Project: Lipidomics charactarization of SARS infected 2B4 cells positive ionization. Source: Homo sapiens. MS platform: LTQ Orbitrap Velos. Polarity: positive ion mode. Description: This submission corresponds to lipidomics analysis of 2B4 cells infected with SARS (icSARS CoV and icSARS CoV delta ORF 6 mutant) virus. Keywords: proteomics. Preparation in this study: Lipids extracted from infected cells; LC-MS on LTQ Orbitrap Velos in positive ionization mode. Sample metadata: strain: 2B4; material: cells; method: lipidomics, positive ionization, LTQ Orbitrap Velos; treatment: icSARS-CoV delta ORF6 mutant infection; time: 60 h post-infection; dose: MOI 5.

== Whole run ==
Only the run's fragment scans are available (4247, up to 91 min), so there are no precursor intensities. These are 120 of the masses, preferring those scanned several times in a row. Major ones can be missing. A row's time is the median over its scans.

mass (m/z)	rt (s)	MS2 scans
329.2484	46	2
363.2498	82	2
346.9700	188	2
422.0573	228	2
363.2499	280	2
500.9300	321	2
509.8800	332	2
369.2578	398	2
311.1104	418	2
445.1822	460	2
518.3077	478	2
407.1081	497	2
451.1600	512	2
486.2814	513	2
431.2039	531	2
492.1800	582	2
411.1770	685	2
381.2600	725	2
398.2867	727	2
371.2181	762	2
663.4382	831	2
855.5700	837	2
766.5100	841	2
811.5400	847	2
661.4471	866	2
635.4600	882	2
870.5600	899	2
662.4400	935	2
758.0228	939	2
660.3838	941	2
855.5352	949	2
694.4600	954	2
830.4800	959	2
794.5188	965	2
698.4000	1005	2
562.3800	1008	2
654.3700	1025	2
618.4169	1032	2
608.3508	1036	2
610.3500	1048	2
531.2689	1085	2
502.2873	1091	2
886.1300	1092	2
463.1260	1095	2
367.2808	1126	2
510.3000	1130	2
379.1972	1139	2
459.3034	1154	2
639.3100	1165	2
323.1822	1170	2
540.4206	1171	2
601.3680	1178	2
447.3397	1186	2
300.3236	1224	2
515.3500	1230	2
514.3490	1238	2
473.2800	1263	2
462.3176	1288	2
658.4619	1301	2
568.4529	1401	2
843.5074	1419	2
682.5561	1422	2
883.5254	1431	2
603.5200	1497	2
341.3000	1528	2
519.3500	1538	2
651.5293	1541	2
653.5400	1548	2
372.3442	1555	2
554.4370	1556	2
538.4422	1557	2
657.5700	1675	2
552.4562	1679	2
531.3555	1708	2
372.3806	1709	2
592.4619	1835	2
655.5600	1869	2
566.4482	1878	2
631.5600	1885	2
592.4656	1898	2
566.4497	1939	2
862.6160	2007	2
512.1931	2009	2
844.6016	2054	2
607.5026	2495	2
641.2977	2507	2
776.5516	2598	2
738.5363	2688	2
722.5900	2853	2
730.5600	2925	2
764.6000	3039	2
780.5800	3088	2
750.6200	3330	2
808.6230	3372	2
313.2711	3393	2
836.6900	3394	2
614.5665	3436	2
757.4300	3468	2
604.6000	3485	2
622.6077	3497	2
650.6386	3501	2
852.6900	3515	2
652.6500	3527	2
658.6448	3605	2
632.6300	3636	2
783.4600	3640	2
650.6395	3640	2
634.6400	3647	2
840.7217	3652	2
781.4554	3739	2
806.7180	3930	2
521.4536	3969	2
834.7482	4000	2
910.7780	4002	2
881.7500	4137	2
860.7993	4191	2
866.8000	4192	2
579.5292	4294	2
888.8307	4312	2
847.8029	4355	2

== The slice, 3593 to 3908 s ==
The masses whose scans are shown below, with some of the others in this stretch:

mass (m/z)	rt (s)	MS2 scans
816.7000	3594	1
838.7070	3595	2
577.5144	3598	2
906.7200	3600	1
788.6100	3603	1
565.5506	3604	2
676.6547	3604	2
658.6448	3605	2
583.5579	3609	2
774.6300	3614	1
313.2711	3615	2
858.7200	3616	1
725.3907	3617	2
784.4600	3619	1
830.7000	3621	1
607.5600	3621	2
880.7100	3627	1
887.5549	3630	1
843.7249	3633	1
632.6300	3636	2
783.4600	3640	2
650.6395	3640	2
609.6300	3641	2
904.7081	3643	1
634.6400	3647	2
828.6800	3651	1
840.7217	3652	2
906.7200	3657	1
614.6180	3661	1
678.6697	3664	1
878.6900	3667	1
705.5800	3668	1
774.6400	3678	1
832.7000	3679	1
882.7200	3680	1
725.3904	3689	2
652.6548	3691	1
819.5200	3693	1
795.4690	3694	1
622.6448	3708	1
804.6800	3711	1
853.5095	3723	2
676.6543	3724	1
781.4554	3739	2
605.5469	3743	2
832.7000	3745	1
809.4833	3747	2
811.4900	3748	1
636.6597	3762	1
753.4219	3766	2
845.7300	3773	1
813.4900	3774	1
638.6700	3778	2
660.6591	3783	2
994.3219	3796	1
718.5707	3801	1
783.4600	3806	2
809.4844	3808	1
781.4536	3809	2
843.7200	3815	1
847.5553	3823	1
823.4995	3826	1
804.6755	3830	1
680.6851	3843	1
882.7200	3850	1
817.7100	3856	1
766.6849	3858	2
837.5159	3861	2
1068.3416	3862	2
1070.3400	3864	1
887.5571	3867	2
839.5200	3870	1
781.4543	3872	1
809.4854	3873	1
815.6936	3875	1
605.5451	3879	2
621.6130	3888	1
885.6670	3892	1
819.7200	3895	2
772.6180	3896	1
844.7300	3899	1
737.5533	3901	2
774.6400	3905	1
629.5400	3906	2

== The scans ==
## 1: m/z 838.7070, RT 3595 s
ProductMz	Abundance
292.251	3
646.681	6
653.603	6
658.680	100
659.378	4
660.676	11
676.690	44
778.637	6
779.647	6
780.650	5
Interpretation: Likely formula C50H95NO8 ([M+H]+, ion C50H96NO8+). Class: Sphingolipids. A better scan would help confirm this.
Fragment ions: 676.690 C45H90NO2+ | 658.680 C45H88NO+ | 653.603 C41H81O5+ | 646.681 C44H88NO+

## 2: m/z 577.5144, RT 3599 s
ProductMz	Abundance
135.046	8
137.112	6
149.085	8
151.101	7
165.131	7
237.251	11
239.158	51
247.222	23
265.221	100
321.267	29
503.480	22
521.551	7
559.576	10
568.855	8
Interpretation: Ion formula probably C37H69O4+. A better scan would help confirm this.

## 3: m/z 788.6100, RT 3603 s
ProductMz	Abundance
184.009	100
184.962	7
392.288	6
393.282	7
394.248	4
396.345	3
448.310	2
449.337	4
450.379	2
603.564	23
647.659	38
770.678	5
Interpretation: Ion formula probably C44H87NO8P+. A better scan would help confirm this.

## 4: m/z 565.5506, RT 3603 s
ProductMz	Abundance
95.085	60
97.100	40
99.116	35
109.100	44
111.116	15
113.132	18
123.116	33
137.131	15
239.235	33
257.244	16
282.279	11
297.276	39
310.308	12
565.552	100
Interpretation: Tentative formulas, best first: C37H73O3+ 0.77. If right, neutral C37H72O3, [M+H]+. If C37H73O3+: assigned ions: 297.276 C19H37O2+, 239.235 C16H31O+, 137.131 C10H17+, 123.116 C9H15+, 113.132 C8H17+, 111.116 C8H15+, 109.100 C8H13+, 99.116 C7H15+, 97.100 C7H13+, 95.085 C7H11+. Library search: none.

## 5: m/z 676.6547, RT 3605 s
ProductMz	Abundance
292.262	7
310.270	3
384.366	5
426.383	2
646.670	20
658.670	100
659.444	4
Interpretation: Ion formula probably C44H86NO3+. Much of the strong signal is not assigned to this ion.

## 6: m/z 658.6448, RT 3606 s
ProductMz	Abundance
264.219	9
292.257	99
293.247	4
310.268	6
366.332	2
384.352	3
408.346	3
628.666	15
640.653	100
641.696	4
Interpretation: The ion is C44H84NO2+. A better scan would help confirm this. Much of the strong signal is not assigned to this ion.

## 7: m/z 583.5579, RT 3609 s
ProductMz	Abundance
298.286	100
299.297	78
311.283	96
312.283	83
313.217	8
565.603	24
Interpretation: Ion formula probably C37H75O4+. A better scan would help confirm this.

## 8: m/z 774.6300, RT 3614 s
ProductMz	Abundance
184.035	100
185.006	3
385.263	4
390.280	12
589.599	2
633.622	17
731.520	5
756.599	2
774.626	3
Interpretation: Likely the lipid PC O-36:1 (C44H88NO7P, [M+H]+).
Fragment ions: 774.626 C44H89NO7P+ precursor | 184.035 C4H11NO5P+

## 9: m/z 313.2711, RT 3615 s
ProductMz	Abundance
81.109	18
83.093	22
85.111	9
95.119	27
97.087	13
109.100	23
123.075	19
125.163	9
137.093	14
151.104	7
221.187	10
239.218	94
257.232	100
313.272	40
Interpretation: Ion formula probably C19H37O3+. A better scan would help confirm this. Much of the strong signal is not assigned to this ion.

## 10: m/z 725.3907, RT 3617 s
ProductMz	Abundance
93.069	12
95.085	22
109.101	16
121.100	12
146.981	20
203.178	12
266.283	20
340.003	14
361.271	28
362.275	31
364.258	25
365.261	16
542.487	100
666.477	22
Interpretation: By mass alone: 121.100 C9H13+, 109.101 C8H13+, 95.085 C7H11+, 93.069 C7H9+. No confident formula. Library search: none.

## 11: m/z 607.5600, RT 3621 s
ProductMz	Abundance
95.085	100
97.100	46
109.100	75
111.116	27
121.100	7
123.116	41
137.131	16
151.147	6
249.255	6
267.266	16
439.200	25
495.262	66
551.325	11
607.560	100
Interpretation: Likely formula C39H76O5 ([M+H-H2O]+, ion C39H75O4+). Class: Glycerolipids.
Fragment ions: 607.560 C39H75O4+ precursor | 267.266 C18H35O+ | 249.255 C18H33+ | 151.147 C11H19+ | 137.131 C10H17+ | 123.116 C9H15+ | 121.100 C9H13+ | 111.116 C8H15+ | 109.100 C8H13+ | 97.100 C7H13+ | 95.085 C7H11+

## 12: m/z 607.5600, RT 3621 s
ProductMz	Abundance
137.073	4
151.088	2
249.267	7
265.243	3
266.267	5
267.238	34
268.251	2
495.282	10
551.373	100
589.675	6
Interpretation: The ion is C39H75O4+. A better scan would help confirm this.

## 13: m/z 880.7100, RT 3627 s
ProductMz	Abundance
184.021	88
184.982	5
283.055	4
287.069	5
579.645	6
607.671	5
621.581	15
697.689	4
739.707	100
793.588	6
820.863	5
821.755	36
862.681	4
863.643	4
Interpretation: Ion formula probably C52H99NO7P+. A better scan would help confirm this.

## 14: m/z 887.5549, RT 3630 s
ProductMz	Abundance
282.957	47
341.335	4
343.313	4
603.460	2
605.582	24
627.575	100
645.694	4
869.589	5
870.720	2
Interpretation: Ion formula probably C47H84O13P+. A better scan would help confirm this.

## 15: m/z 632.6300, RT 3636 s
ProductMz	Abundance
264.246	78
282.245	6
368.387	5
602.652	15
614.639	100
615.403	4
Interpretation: The ion is C42H82NO2+. A better scan would help confirm this. Much of the strong signal is not assigned to this ion.

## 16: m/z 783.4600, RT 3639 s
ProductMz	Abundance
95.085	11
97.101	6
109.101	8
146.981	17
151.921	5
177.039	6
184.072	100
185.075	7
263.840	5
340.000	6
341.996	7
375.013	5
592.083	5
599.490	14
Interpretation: By mass alone: 109.101 C8H13+, 97.101 C7H13+, 95.085 C7H11+. No confident formula. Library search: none.

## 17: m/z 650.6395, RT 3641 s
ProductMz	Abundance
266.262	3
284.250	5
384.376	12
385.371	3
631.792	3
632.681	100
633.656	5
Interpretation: Ion formula probably C42H84NO3+. A better scan would help confirm this.

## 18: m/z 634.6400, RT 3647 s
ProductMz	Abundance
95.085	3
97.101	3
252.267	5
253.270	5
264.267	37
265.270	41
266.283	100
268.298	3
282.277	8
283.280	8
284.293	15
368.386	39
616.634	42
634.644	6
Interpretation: Likely inorganic or metal-containing ion. A better scan would help confirm this.

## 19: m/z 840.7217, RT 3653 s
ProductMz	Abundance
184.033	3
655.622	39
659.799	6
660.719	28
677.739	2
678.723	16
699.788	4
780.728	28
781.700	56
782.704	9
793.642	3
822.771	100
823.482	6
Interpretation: Ion formula probably C50H98NO8+. Much of the strong signal is not assigned to this ion.

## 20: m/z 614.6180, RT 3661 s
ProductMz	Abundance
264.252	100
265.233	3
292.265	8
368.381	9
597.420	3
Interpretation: Ion formula probably C42H80NO+. A better scan would help confirm this. Much of the strong signal is not assigned to this ion.

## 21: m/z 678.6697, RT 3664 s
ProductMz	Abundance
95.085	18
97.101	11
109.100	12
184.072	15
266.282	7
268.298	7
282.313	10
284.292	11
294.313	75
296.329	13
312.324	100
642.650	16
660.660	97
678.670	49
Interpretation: Tentatively the lipid Cer 44:1;O2 (C44H87NO3, [M+H]+).
Fragment ions: 678.670 C44H88NO3+ precursor | 660.660 C44H86NO2+ loss of H2O | 642.650 C44H84NO+ loss of 2 H2O | 312.324 C20H42NO+ | 296.329 C20H42N+ | 294.313 C20H40N+ | 284.292 C18H38NO+ | 282.313 C19H40N+ | 268.298 C18H38N+ | 266.282 C18H36N+ | 109.100 C8H13+ | 97.101 C7H13+ | 95.085 C7H11+

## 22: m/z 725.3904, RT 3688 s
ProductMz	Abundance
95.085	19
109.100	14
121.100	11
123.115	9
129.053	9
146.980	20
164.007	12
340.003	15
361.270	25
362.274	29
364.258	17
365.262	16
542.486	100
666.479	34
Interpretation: By mass alone: 123.115 C9H15+, 121.100 C9H13+, 109.100 C8H13+, 95.085 C7H11+. No confident formula. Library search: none.

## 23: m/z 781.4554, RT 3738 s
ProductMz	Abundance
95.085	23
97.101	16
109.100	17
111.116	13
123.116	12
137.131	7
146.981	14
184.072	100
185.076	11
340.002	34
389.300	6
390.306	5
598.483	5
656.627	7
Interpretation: By mass alone: 137.131 C10H17+, 123.116 C9H15+, 111.116 C8H15+, 109.100 C8H13+, 97.101 C7H13+, 95.085 C7H11+. No confident formula. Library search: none.

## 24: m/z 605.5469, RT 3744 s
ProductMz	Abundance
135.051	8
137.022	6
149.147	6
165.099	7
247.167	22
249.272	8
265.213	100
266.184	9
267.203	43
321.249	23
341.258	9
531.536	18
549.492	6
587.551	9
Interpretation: Likely formula C39H74O5 ([M+H-H2O]+, ion C39H73O4+). Class: Glycerolipids. A better scan would help confirm this.
Fragment ions: 265.213 C17H29O2+ | 247.167 C16H23O2+ | 137.022 C7H5O3+

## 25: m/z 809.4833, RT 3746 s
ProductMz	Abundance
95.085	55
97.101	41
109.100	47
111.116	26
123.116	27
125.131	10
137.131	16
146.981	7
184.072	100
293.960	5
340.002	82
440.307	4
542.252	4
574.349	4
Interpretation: By mass alone: 137.131 C10H17+, 125.131 C9H17+, 123.116 C9H15+, 111.116 C8H15+, 109.100 C8H13+, 97.101 C7H13+, 95.085 C7H11+. No confident formula. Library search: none.

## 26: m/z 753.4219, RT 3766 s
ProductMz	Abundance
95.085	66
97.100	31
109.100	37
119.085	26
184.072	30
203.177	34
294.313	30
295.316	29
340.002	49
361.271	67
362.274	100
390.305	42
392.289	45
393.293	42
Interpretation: By mass alone: 119.085 C9H11+, 109.100 C8H13+, 97.100 C7H13+, 95.085 C7H11+. No confident formula. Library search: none.

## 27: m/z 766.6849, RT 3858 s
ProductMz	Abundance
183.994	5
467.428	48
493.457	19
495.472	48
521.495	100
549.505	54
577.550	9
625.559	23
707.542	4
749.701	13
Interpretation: Ion formula probably C47H92NO6+.

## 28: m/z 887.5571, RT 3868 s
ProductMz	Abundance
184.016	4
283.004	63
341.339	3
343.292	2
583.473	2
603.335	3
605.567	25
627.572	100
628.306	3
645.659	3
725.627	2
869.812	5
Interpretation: The ion is C45H85NaO13P+. A better scan would help confirm this.

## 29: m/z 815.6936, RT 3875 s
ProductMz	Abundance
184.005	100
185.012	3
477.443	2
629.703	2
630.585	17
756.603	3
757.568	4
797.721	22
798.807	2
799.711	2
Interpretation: Ion formula probably C47H96N2O6P+. A better scan would help confirm this.

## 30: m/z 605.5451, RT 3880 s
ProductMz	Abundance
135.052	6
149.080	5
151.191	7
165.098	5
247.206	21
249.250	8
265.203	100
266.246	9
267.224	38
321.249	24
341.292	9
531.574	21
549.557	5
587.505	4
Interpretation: The ion is C39H73O4+. A better scan would help confirm this.

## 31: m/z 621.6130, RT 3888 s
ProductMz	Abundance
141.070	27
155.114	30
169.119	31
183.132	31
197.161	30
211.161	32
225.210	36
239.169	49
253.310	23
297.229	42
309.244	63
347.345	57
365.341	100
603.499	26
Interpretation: Ion formula probably C41H81O3+. A better scan would help confirm this. Much of the strong signal is not assigned to this ion.

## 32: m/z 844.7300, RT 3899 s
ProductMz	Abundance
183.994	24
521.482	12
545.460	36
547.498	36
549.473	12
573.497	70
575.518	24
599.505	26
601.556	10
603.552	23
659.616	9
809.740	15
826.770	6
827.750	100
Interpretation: Ion formula probably C53H98NO6+.

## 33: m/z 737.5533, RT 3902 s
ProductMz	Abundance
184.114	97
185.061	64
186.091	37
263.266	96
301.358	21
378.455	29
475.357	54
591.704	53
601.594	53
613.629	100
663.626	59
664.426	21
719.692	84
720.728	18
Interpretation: Ion formula probably C42H78N2O6P+. A better scan would help confirm this.

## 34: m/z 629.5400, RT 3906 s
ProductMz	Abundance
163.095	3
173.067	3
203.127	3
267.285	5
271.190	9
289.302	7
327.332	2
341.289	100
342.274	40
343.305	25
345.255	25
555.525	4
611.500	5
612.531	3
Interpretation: Tentative formulas, best first: C36H73N2O6+ 0.49. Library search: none.

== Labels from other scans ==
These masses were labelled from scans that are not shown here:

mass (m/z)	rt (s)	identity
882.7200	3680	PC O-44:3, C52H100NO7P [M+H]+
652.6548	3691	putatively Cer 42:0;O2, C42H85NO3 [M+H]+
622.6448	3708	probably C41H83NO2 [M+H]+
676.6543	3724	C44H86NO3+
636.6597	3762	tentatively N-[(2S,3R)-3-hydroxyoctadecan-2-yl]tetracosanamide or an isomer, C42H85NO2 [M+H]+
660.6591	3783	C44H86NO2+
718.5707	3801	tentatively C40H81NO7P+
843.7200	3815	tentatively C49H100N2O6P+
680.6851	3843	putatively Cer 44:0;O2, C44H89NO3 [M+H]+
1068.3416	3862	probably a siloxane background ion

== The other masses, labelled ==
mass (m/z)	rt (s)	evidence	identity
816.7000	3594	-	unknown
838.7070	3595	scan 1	probably C50H95NO8 [M+H]+
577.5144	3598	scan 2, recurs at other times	tentatively C37H69O4+ (perhaps background, or a peak's tail)
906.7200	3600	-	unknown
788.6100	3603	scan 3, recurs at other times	tentatively C44H87NO8P+ (perhaps background, or a peak's tail)
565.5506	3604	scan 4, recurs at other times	unknown (perhaps background, or a peak's tail)
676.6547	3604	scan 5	tentatively C44H86NO3+ (the spectrum may be mixed)
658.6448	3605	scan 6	probably C44H84NO2+ (the spectrum may be mixed)
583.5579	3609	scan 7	tentatively C37H75O4+
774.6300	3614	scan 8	likely PC O-36:1, C44H88NO7P [M+H]+
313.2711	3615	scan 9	tentatively C19H37O3+ (the spectrum may be mixed)
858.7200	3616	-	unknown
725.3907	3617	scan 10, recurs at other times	unknown (perhaps background, or a peak's tail)
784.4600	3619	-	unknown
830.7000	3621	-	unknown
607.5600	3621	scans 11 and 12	probably C39H76O5 [M+H-H2O]+
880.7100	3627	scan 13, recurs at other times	tentatively C52H99NO7P+ (perhaps background, or a peak's tail)
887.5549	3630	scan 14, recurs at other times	tentatively C47H84O13P+ (perhaps background, or a peak's tail)
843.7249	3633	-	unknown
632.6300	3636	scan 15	probably C42H82NO2+ (the spectrum may be mixed)
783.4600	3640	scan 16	unknown
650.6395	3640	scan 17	tentatively C42H84NO3+
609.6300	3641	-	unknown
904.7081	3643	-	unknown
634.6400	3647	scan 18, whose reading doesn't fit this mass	unknown
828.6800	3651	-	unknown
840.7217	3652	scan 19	tentatively C50H98NO8+ (the spectrum may be mixed)
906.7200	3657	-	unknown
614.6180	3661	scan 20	tentatively C42H80NO+ (the spectrum may be mixed)
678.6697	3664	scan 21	tentatively Cer 44:1;O2, C44H87NO3 [M+H]+
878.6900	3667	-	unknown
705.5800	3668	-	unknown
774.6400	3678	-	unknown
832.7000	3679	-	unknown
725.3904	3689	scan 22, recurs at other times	unknown (perhaps background, or a peak's tail)
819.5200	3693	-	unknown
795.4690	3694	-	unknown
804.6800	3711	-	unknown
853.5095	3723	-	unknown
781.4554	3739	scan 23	unknown
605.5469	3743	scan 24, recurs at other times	probably C39H74O5 [M+H-H2O]+ (perhaps background, or a peak's tail)
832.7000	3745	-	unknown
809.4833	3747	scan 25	unknown
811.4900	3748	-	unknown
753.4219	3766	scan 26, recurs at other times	unknown (perhaps background, or a peak's tail)
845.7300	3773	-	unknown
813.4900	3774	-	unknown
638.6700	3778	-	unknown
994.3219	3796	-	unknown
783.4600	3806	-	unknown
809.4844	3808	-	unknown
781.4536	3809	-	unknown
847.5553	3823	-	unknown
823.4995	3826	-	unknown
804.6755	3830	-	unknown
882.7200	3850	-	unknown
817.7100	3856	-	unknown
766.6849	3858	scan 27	tentatively C47H92NO6+
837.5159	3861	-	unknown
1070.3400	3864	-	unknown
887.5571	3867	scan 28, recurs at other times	probably C45H85NaO13P+ (perhaps background, or a peak's tail)
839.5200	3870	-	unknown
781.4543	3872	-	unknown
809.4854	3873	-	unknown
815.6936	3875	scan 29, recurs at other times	tentatively C47H96N2O6P+ (perhaps background, or a peak's tail)
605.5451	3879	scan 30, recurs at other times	probably C39H73O4+ (perhaps background, or a peak's tail)
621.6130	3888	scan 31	tentatively C41H81O3+ (the spectrum may be mixed)
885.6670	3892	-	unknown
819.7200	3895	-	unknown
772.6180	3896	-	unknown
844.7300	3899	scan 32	tentatively C53H98NO6+
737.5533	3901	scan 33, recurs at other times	tentatively C42H78N2O6P+ (perhaps background, or a peak's tail)
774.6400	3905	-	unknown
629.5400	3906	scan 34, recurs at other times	unknown (perhaps background, or a peak's tail)